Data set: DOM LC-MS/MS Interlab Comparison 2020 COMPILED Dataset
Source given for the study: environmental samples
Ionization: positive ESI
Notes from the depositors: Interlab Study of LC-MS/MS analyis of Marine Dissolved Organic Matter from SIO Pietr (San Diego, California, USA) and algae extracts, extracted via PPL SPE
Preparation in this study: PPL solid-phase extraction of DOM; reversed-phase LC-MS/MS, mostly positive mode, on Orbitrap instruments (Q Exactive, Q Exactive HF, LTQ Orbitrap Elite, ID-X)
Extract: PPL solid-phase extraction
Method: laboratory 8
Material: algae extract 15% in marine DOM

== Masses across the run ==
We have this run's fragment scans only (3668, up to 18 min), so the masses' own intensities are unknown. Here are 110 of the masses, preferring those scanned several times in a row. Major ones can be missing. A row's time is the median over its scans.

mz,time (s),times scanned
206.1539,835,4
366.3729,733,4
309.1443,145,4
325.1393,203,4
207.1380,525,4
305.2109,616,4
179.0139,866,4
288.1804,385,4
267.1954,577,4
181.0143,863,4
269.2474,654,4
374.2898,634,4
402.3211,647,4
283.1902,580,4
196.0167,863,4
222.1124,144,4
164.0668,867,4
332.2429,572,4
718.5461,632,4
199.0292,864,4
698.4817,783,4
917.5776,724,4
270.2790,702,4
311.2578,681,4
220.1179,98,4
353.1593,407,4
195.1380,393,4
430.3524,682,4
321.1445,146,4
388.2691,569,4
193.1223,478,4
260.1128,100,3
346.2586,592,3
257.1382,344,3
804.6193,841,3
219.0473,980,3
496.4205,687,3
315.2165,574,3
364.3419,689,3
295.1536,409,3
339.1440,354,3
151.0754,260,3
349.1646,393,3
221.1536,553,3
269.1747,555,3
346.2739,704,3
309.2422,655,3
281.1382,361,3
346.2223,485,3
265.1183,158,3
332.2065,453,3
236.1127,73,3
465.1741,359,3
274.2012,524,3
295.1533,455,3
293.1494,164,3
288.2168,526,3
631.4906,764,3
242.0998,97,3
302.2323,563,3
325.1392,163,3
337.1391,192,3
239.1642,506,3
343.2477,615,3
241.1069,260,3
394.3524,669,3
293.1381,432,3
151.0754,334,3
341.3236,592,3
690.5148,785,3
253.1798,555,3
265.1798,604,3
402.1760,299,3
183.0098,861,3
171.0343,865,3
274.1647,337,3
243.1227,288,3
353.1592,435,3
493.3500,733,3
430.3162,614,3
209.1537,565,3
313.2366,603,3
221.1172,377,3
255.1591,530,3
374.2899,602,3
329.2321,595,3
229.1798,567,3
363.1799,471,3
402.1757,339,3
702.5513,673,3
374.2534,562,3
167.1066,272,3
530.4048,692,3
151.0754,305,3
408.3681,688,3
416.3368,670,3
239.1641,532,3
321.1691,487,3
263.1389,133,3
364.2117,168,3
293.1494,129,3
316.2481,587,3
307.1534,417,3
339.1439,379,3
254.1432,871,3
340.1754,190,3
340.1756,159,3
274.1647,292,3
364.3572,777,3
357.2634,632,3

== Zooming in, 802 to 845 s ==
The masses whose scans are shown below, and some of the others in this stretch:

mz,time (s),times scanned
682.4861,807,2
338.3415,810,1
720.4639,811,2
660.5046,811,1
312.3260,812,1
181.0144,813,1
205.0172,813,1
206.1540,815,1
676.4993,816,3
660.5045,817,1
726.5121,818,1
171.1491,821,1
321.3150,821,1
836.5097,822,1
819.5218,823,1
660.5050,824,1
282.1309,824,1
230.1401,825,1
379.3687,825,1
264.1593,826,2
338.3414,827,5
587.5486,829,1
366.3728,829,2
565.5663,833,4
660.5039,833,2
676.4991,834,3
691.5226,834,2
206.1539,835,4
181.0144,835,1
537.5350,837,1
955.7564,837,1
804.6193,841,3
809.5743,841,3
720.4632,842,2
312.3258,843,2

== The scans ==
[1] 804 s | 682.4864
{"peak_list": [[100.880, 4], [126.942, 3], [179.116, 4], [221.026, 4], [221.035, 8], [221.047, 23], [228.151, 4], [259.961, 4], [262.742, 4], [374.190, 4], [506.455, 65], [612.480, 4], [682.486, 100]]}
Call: Ion C36H69NNaO9+, likely [M+Na]+ of C36H69NO9; structure open. Class: Sphingolipids. This ion alone may not settle the call.

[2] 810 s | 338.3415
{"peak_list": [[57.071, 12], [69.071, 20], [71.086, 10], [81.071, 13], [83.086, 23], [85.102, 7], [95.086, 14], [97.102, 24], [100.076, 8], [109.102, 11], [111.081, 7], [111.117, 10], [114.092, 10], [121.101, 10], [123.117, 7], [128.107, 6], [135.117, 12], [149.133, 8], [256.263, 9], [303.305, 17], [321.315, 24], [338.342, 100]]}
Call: Neutral losses: H3N (ammonia) to 321.315. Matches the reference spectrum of FA 22:1 amide: C22H43NO, ion [M+H]+. Belongs to fatty acid amide.

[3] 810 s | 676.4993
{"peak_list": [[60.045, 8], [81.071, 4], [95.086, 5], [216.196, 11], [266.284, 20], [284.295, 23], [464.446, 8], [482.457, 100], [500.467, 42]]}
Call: Fragments: 500.467 C30H62NO4+, 482.457 C30H60NO3+, 284.295 C18H38NO+, 266.284 C18H36N+, 216.196 C12H26NO2+, 60.045 C2H6NO+. Ion C36H70NO10+, likely [M+H]+ of C36H69NO10; structure open.
Structure candidates for C36H69NO10 [M+H]+, most likely first:
- CCCCCCCCCCCCCCCC(O)C(COC1OC(C(=O)O)C(O)C(O)C1O)NC(=O)C(O)CCCCCCCCCC (in silico): 0.19
- other: 0.81

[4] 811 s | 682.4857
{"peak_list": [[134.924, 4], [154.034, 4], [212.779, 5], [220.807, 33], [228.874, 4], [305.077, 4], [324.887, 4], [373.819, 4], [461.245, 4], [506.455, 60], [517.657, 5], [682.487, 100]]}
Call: Ion C36H69NNaO9+, likely [M+Na]+ of C36H69NO9; structure open. Class: Sphingolipids. This ion alone may not settle the call.

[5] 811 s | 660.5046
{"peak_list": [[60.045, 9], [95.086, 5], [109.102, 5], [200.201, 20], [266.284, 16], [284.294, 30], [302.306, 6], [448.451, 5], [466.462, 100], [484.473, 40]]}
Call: Assigned ions: 484.473 C30H62NO3+, 466.462 C30H60NO2+, 284.294 C18H38NO+. Ion C36H70NO9+, likely [M+H]+ of C36H69NO9; structure open. Class: Sphingolipids.
Structure candidates for C36H69NO9 [M+H]+, most likely first:
- CCCCCCCCCCCCCCCC(O)C(COC1OC(C(=O)O)C(O)C(O)C1O)NC(=O)CCCCCCCCCCC (in silico): 0.20
- other: 0.80

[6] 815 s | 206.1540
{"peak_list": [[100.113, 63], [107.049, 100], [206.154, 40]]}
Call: Peaks explained: 107.049 C7H7O+, 100.113 C6H14N+. Ion C13H20NO+, likely [M+H]+ of C13H19NO; structure open. Class: Phenols.
Structure candidates for C13H19NO [M+H]+, most likely first:
- 2-[(cyclohexylamino)methyl]phenol, Oc1ccccc1CNC1CCCCC1: 0.46
- other: 0.54

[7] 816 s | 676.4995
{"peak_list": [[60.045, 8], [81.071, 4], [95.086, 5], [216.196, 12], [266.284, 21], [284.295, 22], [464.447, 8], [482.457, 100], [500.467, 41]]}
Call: Fragment formulas: 500.467 C30H62NO4+, 482.457 C30H60NO3+. Ion C36H70NO10+, likely [M+H]+ of C36H69NO10; structure open.
Structure candidates for C36H69NO10 [M+H]+, most likely first:
- CCCCCCCCCCCCCCCC(O)C(COC1OC(C(=O)O)C(O)C(O)C1O)NC(=O)C(O)CCCCCCCCCC (in silico): 0.19
- other: 0.81

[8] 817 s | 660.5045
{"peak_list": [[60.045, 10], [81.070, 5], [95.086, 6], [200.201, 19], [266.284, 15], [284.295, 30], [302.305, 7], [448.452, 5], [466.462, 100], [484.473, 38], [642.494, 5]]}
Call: Assigned ions: 484.473 C30H62NO3+, 466.462 C30H60NO2+, 284.295 C18H38NO+. Ion C36H70NO9+, likely [M+H]+ of C36H69NO9; structure open. Class: Sphingolipids.
Structure candidates for C36H69NO9 [M+H]+, most likely first:
- CCCCCCCCCCCCCCCC(O)C(COC1OC(C(=O)O)C(O)C(O)C1O)NC(=O)CCCCCCCCCCC (in silico): 0.20
- other: 0.80

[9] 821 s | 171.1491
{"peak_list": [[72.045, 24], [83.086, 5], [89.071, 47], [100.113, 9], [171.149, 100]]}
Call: Assigned product ions: 100.113 C6H14N+, 89.071 C3H9N2O+, 83.086 C6H11+, 72.045 C3H6NO+. Ion C9H19N2O+, likely [M+H]+ of C9H18N2O; structure open.
Structure candidates for C9H18N2O [M+H]+, most likely first:
- 3-Cyclohexyl-1,1-dimethylurea, CN(C)C(=O)NC1CCCCC1: 0.28
- other: 0.72

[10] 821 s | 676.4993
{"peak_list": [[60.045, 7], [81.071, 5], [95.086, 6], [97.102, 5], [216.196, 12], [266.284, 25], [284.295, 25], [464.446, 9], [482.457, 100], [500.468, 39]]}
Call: Assigned ions: 500.468 C30H62NO4+, 482.457 C30H60NO3+, 284.295 C18H38NO+, 266.284 C18H36N+. Ion C36H70NO10+, likely [M+H]+ of C36H69NO10; structure open.
Structure candidates for C36H69NO10 [M+H]+, most likely first:
- CCCCCCCCCCCCCCCC(O)C(COC1OC(C(=O)O)C(O)C(O)C1O)NC(=O)C(O)CCCCCCCCCC (in silico): 0.19
- other: 0.81

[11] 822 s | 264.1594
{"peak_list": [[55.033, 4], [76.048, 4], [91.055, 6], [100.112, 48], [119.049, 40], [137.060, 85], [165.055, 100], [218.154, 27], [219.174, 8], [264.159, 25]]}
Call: Ion C15H22NO3+, likely [M+H]+ of C15H21NO3; structure open. Class: Carboxylic acids and derivatives.
Structure candidates for C15H21NO3 [M+H]+, most likely first:
- 2-(cyclohexylamino)-2-(4-hydroxyphenyl)propanoic acid, CC(NC1CCCCC1)(C(=O)O)c1ccc(O)cc1: 0.21
- other: 0.79

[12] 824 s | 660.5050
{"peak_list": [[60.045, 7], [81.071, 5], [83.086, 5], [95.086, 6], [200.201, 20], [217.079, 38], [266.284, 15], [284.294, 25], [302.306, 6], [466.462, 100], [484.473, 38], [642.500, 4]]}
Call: Fragment formulas: 484.473 C30H62NO3+, 466.462 C30H60NO2+, 284.294 C18H38NO+, 200.201 C12H26NO+. Ion C36H70NO9+, likely [M+H]+ of C36H69NO9; structure open. Class: Sphingolipids.
Structure candidates for C36H69NO9 [M+H]+, most likely first:
- CCCCCCCCCCCCCCCC(O)C(COC1OC(C(=O)O)C(O)C(O)C1O)NC(=O)CCCCCCCCCCC (in silico): 0.20
- other: 0.80

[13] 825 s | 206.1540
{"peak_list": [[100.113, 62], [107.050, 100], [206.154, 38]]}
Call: Assigned ions: 107.050 C7H7O+, 100.113 C6H14N+. Ion C13H20NO+, likely [M+H]+ of C13H19NO; structure open. Class: Phenols.
Structure candidates for C13H19NO [M+H]+, most likely first:
- 2-[(cyclohexylamino)methyl]phenol, Oc1ccccc1CNC1CCCCC1: 0.46
- other: 0.54

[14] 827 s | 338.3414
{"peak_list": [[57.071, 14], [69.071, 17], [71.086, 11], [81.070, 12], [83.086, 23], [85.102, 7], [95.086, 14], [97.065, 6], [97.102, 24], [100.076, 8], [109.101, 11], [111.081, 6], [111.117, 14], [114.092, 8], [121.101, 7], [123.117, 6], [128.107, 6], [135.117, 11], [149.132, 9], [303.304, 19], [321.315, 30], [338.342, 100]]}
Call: The precursor loses H3N (ammonia) to 321.315. C22H43NO, seen as [M+H]+: FA 22:1 amide. Belongs to fatty acid amide.

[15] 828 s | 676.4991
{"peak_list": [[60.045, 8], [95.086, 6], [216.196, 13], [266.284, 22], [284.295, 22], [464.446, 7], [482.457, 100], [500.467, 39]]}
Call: Peaks explained: 500.467 C30H62NO4+, 482.457 C30H60NO3+, 284.295 C18H38NO+, 266.284 C18H36N+. Ion C36H70NO10+, likely [M+H]+ of C36H69NO10; structure open.
Structure candidates for C36H69NO10 [M+H]+, most likely first:
- CCCCCCCCCCCCCCCC(O)C(COC1OC(C(=O)O)C(O)C(O)C1O)NC(=O)C(O)CCCCCCCCCC (in silico): 0.19
- other: 0.81

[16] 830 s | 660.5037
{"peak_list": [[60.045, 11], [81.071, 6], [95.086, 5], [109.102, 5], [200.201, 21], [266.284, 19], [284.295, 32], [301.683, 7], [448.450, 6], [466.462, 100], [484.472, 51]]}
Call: Fragments: 484.472 C30H62NO3+, 466.462 C30H60NO2+, 284.295 C18H38NO+, 266.284 C18H36N+, 200.201 C12H26NO+, 60.045 C2H6NO+. Ion C36H70NO9+, likely [M+H]+ of C36H69NO9; structure open. Class: Sphingolipids.
Structure candidates for C36H69NO9 [M+H]+, most likely first:
- CCCCCCCCCCCCCCCC(O)C(COC1OC(C(=O)O)C(O)C(O)C1O)NC(=O)CCCCCCCCCCC (in silico): 0.20
- other: 0.80

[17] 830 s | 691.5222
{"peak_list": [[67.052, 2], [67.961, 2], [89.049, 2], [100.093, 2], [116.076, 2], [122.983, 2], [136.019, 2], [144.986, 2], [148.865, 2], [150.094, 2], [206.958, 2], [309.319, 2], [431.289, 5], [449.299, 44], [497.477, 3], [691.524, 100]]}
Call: Ion C38H72N2NaO7+, likely [M+Na]+ of C38H72N2O7; structure open. Class: Carboxylic acids and derivatives. This ion alone may not settle the call.

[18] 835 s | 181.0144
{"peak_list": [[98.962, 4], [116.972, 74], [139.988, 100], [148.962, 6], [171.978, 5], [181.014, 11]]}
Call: Likely inorganic or metal-containing ion.

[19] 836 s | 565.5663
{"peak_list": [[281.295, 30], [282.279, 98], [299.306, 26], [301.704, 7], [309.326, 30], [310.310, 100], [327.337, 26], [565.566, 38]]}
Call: Assigned ions: 327.337 C20H43N2O+, 309.326 C20H41N2+, 299.306 C18H39N2O+, 282.279 C18H36NO+. The ion is C36H73N2O2+. Class: Fatty Acyls.

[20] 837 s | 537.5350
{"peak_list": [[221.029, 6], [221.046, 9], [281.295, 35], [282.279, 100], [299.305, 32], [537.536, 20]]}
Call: Peaks explained: 299.305 C18H39N2O+, 282.279 C18H36NO+, 281.295 C18H37N2+. [M+H]+ of C34H68N2O2; probably N-[2-(hexadecanoylamino)ethyl]hexadecanamide, CCCCCCCCCCCCCCCC(=O)NCCNC(=O)CCCCCCCCCCCCCCC or a near isomer. Class: Fatty Acyls.

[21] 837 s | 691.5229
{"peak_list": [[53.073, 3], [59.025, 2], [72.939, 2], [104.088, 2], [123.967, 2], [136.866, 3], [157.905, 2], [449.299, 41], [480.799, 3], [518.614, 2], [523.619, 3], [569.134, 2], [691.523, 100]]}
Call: Ion C38H72N2NaO7+, likely [M+Na]+ of C38H72N2O7; structure open. Class: Carboxylic acids and derivatives. This ion alone may not settle the call.

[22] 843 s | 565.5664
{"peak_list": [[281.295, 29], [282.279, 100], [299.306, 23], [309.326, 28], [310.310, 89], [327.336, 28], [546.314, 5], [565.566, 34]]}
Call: Assigned ions: 310.310 C20H40NO+, 299.306 C18H39N2O+, 282.279 C18H36NO+, 281.295 C18H37N2+. [M+H]+ of C36H72N2O2; probably N-[2-(hexadecanoylamino)ethyl]octadecanamide, CCCCCCCCCCCCCCCCCC(=O)NCCNC(=O)CCCCCCCCCCCCCCC or a near isomer. Class: Fatty Acyls.

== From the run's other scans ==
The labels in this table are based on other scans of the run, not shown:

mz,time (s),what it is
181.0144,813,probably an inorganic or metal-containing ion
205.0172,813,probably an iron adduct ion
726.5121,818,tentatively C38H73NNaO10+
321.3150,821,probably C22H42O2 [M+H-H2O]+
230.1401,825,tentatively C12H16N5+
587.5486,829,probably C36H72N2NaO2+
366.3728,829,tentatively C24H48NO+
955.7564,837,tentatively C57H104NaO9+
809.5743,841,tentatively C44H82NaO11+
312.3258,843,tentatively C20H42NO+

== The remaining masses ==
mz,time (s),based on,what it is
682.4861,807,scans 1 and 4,probably C36H69NO9 [M+Na]+
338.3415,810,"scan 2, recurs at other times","putatively FA 22:1 amide, C22H43NO [M+H]+, usually a lab contaminant (perhaps background, or a peak's tail)"
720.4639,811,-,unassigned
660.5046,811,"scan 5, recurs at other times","probably C36H69NO9 [M+H]+ (perhaps background, or a peak's tail)"
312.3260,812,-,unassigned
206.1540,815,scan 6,probably C13H19NO [M+H]+
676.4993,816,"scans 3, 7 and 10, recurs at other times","probably C36H69NO10 [M+H]+ (perhaps background, or a peak's tail)"
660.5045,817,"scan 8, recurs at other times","probably C36H69NO9 [M+H]+ (perhaps background, or a peak's tail)"
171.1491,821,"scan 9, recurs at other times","probably C9H18N2O [M+H]+ (perhaps background, or a peak's tail)"
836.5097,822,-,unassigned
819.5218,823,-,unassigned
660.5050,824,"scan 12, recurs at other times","probably C36H69NO9 [M+H]+ (perhaps background, or a peak's tail)"
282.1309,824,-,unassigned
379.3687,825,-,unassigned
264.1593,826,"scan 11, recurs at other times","probably C15H21NO3 [M+H]+ (perhaps background, or a peak's tail)"
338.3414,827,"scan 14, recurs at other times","putatively FA 22:1 amide, C22H43NO [M+H]+, usually a lab contaminant (perhaps background, or a peak's tail)"
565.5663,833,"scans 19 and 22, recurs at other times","likely N-[2-(hexadecanoylamino)ethyl]octadecanamide or an isomer, C36H72N2O2 [M+H]+, usually a lab contaminant (perhaps background, or a peak's tail)"
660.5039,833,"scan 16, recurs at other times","probably C36H69NO9 [M+H]+ (perhaps background, or a peak's tail)"
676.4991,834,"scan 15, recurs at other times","probably C36H69NO10 [M+H]+ (perhaps background, or a peak's tail)"
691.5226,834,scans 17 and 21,probably C38H72N2O7 [M+Na]+
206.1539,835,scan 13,probably C13H19NO [M+H]+
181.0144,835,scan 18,probably an inorganic or metal-containing ion
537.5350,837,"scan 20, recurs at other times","likely N-[2-(hexadecanoylamino)ethyl]hexadecanamide or an isomer, C34H68N2O2 [M+H]+, usually a lab contaminant (perhaps background, or a peak's tail)"
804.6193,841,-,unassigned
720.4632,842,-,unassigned